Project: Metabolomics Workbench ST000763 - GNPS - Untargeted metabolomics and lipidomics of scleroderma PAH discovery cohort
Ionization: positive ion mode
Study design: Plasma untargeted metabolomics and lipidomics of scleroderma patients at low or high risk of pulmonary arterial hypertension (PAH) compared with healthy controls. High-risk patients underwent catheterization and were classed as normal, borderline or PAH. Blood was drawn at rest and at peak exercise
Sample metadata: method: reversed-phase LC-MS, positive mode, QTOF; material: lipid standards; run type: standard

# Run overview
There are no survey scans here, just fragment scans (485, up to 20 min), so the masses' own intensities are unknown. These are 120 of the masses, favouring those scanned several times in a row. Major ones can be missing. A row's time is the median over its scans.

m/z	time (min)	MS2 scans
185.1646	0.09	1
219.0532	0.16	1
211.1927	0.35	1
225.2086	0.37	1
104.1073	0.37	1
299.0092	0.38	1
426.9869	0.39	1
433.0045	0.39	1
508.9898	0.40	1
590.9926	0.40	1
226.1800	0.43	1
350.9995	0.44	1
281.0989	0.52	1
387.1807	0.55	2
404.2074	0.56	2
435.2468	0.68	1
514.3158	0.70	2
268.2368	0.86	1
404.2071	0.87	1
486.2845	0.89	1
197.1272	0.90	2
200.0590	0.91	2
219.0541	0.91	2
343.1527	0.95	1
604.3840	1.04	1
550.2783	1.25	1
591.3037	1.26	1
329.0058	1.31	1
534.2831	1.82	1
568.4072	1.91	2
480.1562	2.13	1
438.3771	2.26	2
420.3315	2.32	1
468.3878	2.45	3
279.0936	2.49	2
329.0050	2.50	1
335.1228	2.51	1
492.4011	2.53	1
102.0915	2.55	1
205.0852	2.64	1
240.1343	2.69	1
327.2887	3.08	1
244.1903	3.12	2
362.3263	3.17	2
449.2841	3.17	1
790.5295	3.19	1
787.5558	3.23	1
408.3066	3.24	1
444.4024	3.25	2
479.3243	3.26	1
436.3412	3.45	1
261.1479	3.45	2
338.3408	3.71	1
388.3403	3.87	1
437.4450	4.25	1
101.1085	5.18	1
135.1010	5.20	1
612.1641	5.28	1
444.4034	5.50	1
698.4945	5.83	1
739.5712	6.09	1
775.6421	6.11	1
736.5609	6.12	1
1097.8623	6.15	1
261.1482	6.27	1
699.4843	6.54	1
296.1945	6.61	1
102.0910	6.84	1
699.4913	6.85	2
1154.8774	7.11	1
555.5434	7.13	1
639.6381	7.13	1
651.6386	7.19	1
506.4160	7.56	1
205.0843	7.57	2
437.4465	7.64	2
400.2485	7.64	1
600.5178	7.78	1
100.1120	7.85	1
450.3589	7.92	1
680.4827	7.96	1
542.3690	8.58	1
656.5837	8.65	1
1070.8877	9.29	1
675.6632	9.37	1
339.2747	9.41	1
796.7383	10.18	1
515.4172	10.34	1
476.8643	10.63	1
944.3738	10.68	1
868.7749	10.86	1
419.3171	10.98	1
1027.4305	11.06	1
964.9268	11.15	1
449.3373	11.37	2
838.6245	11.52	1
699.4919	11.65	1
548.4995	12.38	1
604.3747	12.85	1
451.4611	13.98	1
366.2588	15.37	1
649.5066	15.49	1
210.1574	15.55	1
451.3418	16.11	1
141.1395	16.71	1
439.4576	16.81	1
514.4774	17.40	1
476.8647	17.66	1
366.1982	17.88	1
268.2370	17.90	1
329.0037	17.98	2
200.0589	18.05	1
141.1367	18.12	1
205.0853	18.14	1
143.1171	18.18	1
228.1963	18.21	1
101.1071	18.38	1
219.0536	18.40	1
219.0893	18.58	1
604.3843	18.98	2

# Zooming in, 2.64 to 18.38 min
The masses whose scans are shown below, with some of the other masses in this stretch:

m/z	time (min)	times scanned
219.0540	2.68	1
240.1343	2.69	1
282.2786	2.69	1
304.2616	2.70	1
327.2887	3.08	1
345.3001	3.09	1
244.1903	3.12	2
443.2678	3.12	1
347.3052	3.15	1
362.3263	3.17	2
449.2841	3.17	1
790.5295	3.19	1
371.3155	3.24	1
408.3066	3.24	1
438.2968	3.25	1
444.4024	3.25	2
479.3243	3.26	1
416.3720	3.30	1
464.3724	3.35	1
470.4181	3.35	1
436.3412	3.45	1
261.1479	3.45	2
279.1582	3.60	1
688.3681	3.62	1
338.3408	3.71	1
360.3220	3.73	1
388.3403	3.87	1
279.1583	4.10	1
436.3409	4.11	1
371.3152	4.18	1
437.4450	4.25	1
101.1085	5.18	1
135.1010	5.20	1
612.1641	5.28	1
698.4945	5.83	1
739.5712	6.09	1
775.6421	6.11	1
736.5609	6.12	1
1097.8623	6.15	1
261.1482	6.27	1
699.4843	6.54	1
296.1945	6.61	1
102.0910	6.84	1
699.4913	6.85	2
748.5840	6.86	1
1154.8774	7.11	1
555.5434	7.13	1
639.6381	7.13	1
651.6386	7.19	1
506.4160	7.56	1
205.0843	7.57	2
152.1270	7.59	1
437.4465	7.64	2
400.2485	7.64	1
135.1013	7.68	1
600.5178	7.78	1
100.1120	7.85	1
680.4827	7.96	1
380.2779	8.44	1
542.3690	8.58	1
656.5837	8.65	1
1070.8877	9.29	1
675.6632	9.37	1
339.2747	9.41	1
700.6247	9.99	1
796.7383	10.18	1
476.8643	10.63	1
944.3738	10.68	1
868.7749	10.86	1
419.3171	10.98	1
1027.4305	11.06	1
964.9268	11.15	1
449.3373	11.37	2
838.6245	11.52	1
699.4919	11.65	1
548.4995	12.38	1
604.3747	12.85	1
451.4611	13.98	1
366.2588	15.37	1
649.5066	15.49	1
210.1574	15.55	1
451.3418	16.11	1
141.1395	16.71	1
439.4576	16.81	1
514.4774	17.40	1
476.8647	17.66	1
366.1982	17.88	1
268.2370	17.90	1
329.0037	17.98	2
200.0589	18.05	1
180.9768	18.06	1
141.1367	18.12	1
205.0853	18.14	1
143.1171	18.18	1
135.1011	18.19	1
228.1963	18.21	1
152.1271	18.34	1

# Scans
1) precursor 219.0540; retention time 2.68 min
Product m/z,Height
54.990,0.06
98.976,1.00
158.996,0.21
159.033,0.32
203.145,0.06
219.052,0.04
Likely metal adduct ion. (p = 0.60)

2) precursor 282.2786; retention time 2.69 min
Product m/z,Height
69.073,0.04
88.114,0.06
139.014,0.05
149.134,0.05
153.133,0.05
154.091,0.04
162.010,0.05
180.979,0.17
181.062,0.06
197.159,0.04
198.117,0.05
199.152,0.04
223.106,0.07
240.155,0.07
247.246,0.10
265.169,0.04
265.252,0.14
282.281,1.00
Tentative composition C18H36NO+.

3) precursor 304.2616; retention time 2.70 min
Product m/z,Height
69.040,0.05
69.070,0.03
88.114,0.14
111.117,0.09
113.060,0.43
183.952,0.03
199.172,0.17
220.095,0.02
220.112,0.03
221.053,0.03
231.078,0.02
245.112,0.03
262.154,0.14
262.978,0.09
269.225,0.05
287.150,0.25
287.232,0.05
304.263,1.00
Tentative composition C18H35NNaO+. This ion alone may not settle the call.

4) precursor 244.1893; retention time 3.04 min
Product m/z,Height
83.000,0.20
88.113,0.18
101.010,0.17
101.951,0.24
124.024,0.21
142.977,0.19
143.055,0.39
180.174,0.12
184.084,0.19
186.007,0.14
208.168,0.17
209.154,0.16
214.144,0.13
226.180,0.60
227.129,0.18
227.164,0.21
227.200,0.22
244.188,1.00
Precursor loses H2O + NH3 to 209.154, 2 H2O to 208.168, CH2O2 + H2O to 180.174.

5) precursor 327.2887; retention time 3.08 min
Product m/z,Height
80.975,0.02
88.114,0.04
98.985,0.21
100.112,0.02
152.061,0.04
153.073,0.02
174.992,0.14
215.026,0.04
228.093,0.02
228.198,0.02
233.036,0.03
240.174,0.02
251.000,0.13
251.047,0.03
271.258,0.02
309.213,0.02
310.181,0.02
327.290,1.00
Tentative composition C20H39O3+. This ion alone may not settle the call.

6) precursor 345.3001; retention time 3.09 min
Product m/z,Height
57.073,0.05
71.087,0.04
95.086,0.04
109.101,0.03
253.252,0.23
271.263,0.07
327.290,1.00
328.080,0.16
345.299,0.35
Tentatively the lipid MG 17:0 (C20H40O4, [M+H]+). (p = 0.62).
Peak assignments:
95.086 = C7H11+
253.252 = C17H33O+ loss of C3H8O3
271.263 = C17H35O2+ loss of C3H6O2
327.290 = C20H39O3+ loss of H2O
345.299 = C20H41O4+ precursor

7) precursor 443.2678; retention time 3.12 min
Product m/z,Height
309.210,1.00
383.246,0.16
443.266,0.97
Precursor loses C2H4O2 to 383.246. Candidate ion formulas, none certain: C21H39N4O4S+, score 0.11.

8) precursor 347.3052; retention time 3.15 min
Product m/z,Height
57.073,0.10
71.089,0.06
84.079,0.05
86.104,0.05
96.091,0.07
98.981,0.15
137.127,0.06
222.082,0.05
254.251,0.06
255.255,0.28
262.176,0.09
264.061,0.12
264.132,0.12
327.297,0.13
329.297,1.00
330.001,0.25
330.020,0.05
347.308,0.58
Tentative composition C22H39N2O+. (p = 0.55).
Peak assignments:
329.297 = C22H37N2+ loss of H2O
347.308 = C22H39N2O+ precursor

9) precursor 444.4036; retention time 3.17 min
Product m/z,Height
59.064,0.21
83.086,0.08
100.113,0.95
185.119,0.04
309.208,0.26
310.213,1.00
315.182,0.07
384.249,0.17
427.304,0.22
Tentative composition C26H54NO4+. This spectrum alone may not be enough to confirm it.

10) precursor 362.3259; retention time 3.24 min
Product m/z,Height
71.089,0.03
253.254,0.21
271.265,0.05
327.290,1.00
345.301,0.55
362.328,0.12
Appears at about the same time as scan 6, and together they fit one molecule, C20H40O4, as [M+H]+ there and [M+NH4]+ here. Likely the lipid MG 17:0 (C20H40O4, [M+NH4]+). (p = 0.83).
Peak assignments:
253.254 = C17H33O+
327.290 = C20H39O3+ loss of H2O + NH3
345.301 = C20H41O4+ loss of NH3
362.328 = C20H44NO4+ precursor

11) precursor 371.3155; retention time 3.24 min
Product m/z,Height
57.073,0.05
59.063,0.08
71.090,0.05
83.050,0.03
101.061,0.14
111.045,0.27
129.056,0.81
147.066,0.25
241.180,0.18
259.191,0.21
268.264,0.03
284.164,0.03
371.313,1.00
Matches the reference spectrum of Di(2-ethylhexyl) adipate. Formula C22H42O4, ion [M+H]+, structure CCCCC(CC)COC(=O)CCCCC(=O)OCC(CC)CCCC. (Fatty Acyls).
Peak assignments:
83.050 = C5H7O+
101.061 = C5H9O2+
111.045 = C6H7O2+
129.056 = C6H9O3+
241.180 = C14H25O3+
259.191 = C14H27O4+
371.313 = C22H43O4+ precursor

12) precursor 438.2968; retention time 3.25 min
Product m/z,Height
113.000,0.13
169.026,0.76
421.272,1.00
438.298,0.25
Precursor loses NH3 to 421.272. Candidate ion formulas, none certain: C21H45NO6P+, score 0.87. If C21H45NO6P+: peaks explained: 421.272 C21H42O6P+, 169.026 C4H10O5P+, 113.000 CH6O4P+.

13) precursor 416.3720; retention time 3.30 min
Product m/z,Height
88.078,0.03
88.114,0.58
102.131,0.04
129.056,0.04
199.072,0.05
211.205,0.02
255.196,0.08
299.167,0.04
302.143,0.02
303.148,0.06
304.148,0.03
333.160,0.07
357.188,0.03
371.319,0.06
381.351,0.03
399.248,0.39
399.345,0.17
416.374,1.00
Tentative composition C24H50NO4+. This scan alone may not settle the call.

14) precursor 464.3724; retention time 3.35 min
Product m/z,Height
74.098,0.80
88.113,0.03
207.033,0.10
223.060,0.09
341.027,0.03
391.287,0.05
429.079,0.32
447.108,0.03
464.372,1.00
Tentative composition C28H50NO4+. This scan alone may not settle the call.

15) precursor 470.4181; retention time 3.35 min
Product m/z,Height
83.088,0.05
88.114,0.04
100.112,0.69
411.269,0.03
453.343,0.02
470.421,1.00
Ion formula C28H56NO4+; adduct and structure open. This scan alone may not settle the call. (p = 0.93)

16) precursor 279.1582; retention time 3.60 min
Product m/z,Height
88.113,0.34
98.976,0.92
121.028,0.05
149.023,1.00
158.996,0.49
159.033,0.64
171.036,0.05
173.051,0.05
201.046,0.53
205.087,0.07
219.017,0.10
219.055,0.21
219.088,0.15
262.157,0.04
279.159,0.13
Reads as calcium adduct ion (CaC10H27N2O4+). (p = 0.73)

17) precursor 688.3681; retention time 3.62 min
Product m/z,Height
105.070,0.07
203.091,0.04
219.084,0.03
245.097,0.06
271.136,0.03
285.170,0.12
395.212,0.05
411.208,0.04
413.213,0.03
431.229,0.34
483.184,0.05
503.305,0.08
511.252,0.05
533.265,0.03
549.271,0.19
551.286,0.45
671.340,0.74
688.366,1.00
Low-mass fragments fit 105.070 C8H9+. Candidate ion formulas, none certain: C29H58N3O13S+, score 0.15.

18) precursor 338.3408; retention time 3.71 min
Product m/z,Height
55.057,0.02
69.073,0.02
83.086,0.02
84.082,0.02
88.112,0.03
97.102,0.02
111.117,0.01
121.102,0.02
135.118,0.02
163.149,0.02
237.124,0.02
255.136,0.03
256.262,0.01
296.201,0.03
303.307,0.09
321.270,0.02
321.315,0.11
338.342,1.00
Likely the lipid FA 22:1 amide (C22H43NO, [M+H]+). (p = 0.74).
Peak assignments:
83.086 = C6H11+
88.112 = C5H14N+
97.102 = C7H13+
111.117 = C8H15+
121.102 = C9H13+
163.149 = C12H19+
303.307 = C22H39+ loss of H2O + NH3
321.315 = C22H41O+ loss of NH3
338.342 = C22H44NO+ precursor

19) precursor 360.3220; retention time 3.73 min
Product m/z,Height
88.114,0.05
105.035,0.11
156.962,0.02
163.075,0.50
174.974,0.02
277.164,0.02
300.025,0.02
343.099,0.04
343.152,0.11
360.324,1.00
Appears at about the same time as scan 18, and the two masses fit one molecule, C22H43NO, as [M+H]+ there and [M+Na]+ here. The ion is then C22H43NNaO+.

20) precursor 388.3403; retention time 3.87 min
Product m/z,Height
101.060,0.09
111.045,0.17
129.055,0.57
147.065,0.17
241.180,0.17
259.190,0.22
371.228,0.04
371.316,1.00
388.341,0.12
Likely Di(2-ethylhexyl) adipate, CCCCC(CC)COC(=O)CCCCC(=O)OCC(CC)CCCC (C22H42O4, [M+NH4]+). (p = 0.85). Class: Fatty Acyls.
Structure candidates for C22H42O4 [M+NH4]+, most likely first:
Di(2-ethylhexyl) adipate, CCCCC(CC)COC(=O)CCCCC(=O)OCC(CC)CCCC, p=0.85
Dioctyl adipate, CCCCCCCCOC(=O)CCCCC(=O)OCCCCCCCC, p=0.07
other, p=0.08
Peak assignments:
101.060 = C5H9O2+
111.045 = C6H7O2+
129.055 = C6H9O3+
147.065 = C6H11O4+
259.190 = C14H27O4+
371.316 = C22H43O4+ loss of NH3
388.341 = C22H46NO4+ precursor

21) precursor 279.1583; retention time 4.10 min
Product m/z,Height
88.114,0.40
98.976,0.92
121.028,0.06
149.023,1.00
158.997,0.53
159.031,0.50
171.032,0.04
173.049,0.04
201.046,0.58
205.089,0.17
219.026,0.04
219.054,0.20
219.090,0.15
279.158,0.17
Reads as calcium adduct ion (CaC10H27N2O4+). (p = 0.73)

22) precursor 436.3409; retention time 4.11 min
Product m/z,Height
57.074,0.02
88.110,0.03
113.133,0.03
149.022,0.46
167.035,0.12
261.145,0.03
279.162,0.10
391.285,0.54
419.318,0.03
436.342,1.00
Tentative composition C26H46NO4+. This ion alone may not settle the call.

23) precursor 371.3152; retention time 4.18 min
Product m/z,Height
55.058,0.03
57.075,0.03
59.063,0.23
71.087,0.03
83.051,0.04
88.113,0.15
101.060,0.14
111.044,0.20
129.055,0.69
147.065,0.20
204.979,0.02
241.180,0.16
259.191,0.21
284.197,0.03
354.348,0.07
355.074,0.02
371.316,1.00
[M+H]+ of C22H42O4; best candidate, uncertain: Di(2-ethylhexyl) adipate, CCCCC(CC)COC(=O)CCCCC(=O)OCC(CC)CCCC. (p = 0.56). Class: Fatty Acyls.
Structure candidates for C22H42O4 [M+H]+, most likely first:
Di(2-ethylhexyl) adipate, CCCCC(CC)COC(=O)CCCCC(=O)OCC(CC)CCCC, p=0.56
Dioctyl adipate, CCCCCCCCOC(=O)CCCCC(=O)OCCCCCCCC, p=0.12
bis(6-methylheptyl) hexanedioate, CC(C)CCCCCOC(=O)CCCCC(=O)OCCCCCC(C)C, p=0.04
other, p=0.28
Peak assignments:
101.060 = C5H9O2+
111.044 = C6H7O2+
129.055 = C6H9O3+
147.065 = C6H11O4+
241.180 = C14H25O3+
259.191 = C14H27O4+
371.316 = C22H43O4+ precursor

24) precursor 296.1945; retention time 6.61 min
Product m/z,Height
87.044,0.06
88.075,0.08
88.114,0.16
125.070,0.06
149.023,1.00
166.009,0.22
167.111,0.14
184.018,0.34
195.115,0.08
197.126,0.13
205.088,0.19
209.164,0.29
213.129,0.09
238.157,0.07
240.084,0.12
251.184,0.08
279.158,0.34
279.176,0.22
Low-mass fragments fit 88.075 C4H10NO+, 87.044 C4H7O2+.

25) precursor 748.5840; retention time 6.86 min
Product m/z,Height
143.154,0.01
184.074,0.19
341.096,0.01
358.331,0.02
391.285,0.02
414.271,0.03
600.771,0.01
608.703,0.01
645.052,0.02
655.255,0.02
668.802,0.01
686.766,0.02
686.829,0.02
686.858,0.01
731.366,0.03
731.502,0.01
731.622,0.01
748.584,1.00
[M+H]+ of PC 33:0, C41H82NO8P (rule-based lipid annotation).
Peak assignments:
184.074 = C5H15NO4P+
358.331 = C21H44NO3+
391.285 = C24H39O4+
748.584 = C41H83NO8P+ precursor

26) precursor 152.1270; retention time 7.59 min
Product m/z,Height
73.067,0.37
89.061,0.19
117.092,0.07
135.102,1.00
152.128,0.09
Ion formula C6H18NO3+; adduct and structure open. (p = 0.91).
Structure candidates for C6H14O3 [M+NH4]+, most likely first:
2-(2-Ethoxyethoxy)ethanol, CCOCCOCCO, p=0.12
other, p=0.88
Peak assignments:
117.092 = C6H13O2+ loss of H2O + NH3
135.102 = C6H15O3+ loss of NH3
152.128 = C6H18NO3+ precursor

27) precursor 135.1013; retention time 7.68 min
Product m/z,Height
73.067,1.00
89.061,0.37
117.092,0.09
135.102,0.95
Tentative composition C6H15O3+. This spectrum alone may not be enough to confirm it.

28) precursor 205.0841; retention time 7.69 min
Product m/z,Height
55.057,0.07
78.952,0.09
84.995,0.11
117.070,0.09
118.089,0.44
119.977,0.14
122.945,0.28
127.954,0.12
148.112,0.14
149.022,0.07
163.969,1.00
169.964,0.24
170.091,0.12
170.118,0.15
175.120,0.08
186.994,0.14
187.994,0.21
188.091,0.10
Low-mass fragments fit 117.070 C9H9+.

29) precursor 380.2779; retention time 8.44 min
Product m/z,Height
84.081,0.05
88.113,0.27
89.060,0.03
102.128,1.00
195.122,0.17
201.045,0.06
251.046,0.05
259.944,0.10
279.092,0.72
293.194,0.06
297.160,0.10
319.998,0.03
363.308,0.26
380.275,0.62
Low-mass fragments fit 102.128 C6H16N+, 88.113 C5H14N+.

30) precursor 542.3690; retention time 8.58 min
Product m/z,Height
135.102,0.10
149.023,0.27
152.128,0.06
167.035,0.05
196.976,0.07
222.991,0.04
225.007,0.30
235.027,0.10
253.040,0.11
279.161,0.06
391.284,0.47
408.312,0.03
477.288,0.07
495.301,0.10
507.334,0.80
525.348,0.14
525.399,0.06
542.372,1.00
Precursor loses H2O + NH3 to 507.334. Low-mass fragments fit 135.102 C6H15O3+.

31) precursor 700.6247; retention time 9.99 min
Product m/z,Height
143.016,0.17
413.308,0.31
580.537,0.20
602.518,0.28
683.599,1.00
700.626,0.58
Ion formula C42H86NO4S+; adduct and structure open. (p = 0.92).
Peak assignments:
143.016 = C6H7O2S+
602.518 = C35H72NO4S+ loss of C7H14
683.599 = C42H83O4S+ loss of NH3
700.626 = C42H86NO4S+ precursor

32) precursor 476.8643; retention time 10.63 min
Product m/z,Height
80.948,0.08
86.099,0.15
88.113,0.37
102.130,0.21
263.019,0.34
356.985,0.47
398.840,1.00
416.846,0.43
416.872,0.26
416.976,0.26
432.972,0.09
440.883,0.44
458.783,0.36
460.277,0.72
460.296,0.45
Precursor loses C2H4O2 to 416.846. Low-mass fragments fit 88.113 C5H14N+.

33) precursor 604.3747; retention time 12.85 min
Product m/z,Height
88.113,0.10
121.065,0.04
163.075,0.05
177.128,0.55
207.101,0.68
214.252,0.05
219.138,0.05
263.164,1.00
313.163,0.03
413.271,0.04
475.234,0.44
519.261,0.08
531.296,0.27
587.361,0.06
Candidate ion formulas, none certain: C36H50N3O5+, score 0.09.

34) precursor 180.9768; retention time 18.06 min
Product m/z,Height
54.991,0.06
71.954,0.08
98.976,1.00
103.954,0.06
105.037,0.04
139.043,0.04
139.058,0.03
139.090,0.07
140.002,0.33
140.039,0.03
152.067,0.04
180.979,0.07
Likely inorganic or metal-containing ion. (p = 0.80)

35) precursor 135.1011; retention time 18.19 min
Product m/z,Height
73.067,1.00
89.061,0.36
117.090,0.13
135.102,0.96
Tentative composition C6H15O3+. This spectrum alone may not be enough to confirm it.

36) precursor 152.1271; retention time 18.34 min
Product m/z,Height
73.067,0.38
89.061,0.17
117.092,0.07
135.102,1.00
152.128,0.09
Ion formula C6H18NO3+; adduct and structure open. (p = 0.91).
Structure candidates for C6H14O3 [M+NH4]+, most likely first:
2-(2-Ethoxyethoxy)ethanol, CCOCCOCCO, p=0.12
other, p=0.88
Peak assignments:
117.092 = C6H13O2+ loss of H2O + NH3
135.102 = C6H15O3+ loss of NH3
152.128 = C6H18NO3+ precursor

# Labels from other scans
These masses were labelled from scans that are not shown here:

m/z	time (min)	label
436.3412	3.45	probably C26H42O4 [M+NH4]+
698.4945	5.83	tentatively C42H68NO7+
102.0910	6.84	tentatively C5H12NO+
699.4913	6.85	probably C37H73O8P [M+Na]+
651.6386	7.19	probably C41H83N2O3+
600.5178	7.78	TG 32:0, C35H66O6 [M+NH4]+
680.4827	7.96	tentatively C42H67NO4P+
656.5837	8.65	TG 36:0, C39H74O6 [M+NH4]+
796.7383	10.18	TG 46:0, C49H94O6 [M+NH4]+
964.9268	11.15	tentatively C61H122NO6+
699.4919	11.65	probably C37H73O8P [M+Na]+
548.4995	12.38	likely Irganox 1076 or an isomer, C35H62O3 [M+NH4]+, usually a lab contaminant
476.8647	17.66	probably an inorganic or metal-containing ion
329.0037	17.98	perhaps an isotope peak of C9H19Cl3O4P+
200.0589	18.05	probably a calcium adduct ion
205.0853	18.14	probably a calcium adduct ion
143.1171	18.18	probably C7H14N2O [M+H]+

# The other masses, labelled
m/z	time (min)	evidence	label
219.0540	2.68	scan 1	probably a metal adduct ion
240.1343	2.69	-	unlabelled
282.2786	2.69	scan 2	tentatively C18H36NO+
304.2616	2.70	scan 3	tentatively C18H35NNaO+
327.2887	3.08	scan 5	tentatively C20H39O3+
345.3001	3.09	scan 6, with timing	probably [M+H]+ of the molecule that gives 362.3263 (likely MG 17:0)
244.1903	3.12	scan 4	unlabelled
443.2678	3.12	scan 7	unlabelled
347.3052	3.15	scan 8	tentatively C22H39N2O+
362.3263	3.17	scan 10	likely MG 17:0, C20H40O4 [M+NH4]+
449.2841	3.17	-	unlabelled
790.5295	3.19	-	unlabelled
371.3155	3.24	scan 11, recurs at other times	putatively Di(2-ethylhexyl) adipate, C22H42O4 [M+H]+, usually a lab contaminant (perhaps background, or a peak's tail)
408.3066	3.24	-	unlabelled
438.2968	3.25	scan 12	unlabelled
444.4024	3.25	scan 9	tentatively C26H54NO4+
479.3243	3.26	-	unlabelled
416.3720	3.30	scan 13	tentatively C24H50NO4+
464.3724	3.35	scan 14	tentatively C28H50NO4+
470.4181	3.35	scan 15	probably C28H56NO4+
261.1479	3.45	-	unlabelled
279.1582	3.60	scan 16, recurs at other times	probably a calcium adduct ion (perhaps background, or a peak's tail)
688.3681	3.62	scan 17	unlabelled
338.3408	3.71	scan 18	likely FA 22:1 amide, C22H43NO [M+H]+, usually a lab contaminant
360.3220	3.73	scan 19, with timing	probably [M+Na]+ of the molecule that gives 338.3408 (likely FA 22:1 amide), usually a lab contaminant
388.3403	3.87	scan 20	likely Di(2-ethylhexyl) adipate, C22H42O4 [M+NH4]+, usually a lab contaminant
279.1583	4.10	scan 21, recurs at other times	probably a calcium adduct ion (perhaps background, or a peak's tail)
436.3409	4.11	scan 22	tentatively C26H46NO4+
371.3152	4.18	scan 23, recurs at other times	tentatively Di(2-ethylhexyl) adipate, C22H42O4 [M+H]+, usually a lab contaminant (perhaps background, or a peak's tail)
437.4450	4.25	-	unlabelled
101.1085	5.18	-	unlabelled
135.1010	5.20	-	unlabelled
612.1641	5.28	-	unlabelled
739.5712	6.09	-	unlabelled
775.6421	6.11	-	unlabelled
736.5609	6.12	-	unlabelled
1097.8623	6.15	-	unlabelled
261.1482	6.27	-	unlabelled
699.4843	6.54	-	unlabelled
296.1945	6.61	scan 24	unlabelled
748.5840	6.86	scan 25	PC 33:0, C41H82NO8P [M+H]+
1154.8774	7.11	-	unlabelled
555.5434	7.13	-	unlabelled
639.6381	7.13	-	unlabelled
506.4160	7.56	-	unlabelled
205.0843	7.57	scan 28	unlabelled
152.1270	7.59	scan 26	C6H18NO3+
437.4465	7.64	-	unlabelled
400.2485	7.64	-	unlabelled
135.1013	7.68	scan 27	tentatively C6H15O3+
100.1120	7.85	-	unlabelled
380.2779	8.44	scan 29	unlabelled
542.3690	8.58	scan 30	unlabelled
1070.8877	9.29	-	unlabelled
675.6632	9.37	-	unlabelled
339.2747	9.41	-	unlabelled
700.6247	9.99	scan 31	C42H86NO4S+
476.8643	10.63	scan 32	unlabelled
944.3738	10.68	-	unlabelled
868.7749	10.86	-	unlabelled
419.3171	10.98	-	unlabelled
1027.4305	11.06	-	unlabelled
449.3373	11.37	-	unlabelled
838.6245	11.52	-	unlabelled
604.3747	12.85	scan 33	unlabelled
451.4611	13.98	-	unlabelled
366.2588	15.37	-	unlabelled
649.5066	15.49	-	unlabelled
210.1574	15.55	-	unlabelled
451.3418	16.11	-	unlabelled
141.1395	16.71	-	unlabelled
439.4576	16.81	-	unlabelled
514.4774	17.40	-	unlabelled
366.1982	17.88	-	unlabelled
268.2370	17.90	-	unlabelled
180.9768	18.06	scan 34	probably an inorganic or metal-containing ion
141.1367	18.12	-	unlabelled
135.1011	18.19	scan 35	tentatively C6H15O3+
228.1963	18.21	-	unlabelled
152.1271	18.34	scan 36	C6H18NO3+

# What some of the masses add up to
- At 3.17 min, 2 masses probably come from one molecule, likely MG 17:0 (C20H40O4): 362.3263 [M+NH4]+ and 345.3001 [M+H]+.
- At 3.71 min, 2 masses probably come from one molecule, likely FA 22:1 amide (C22H43NO), usually a lab contaminant: 338.3408 [M+H]+ and 360.3220 [M+Na]+.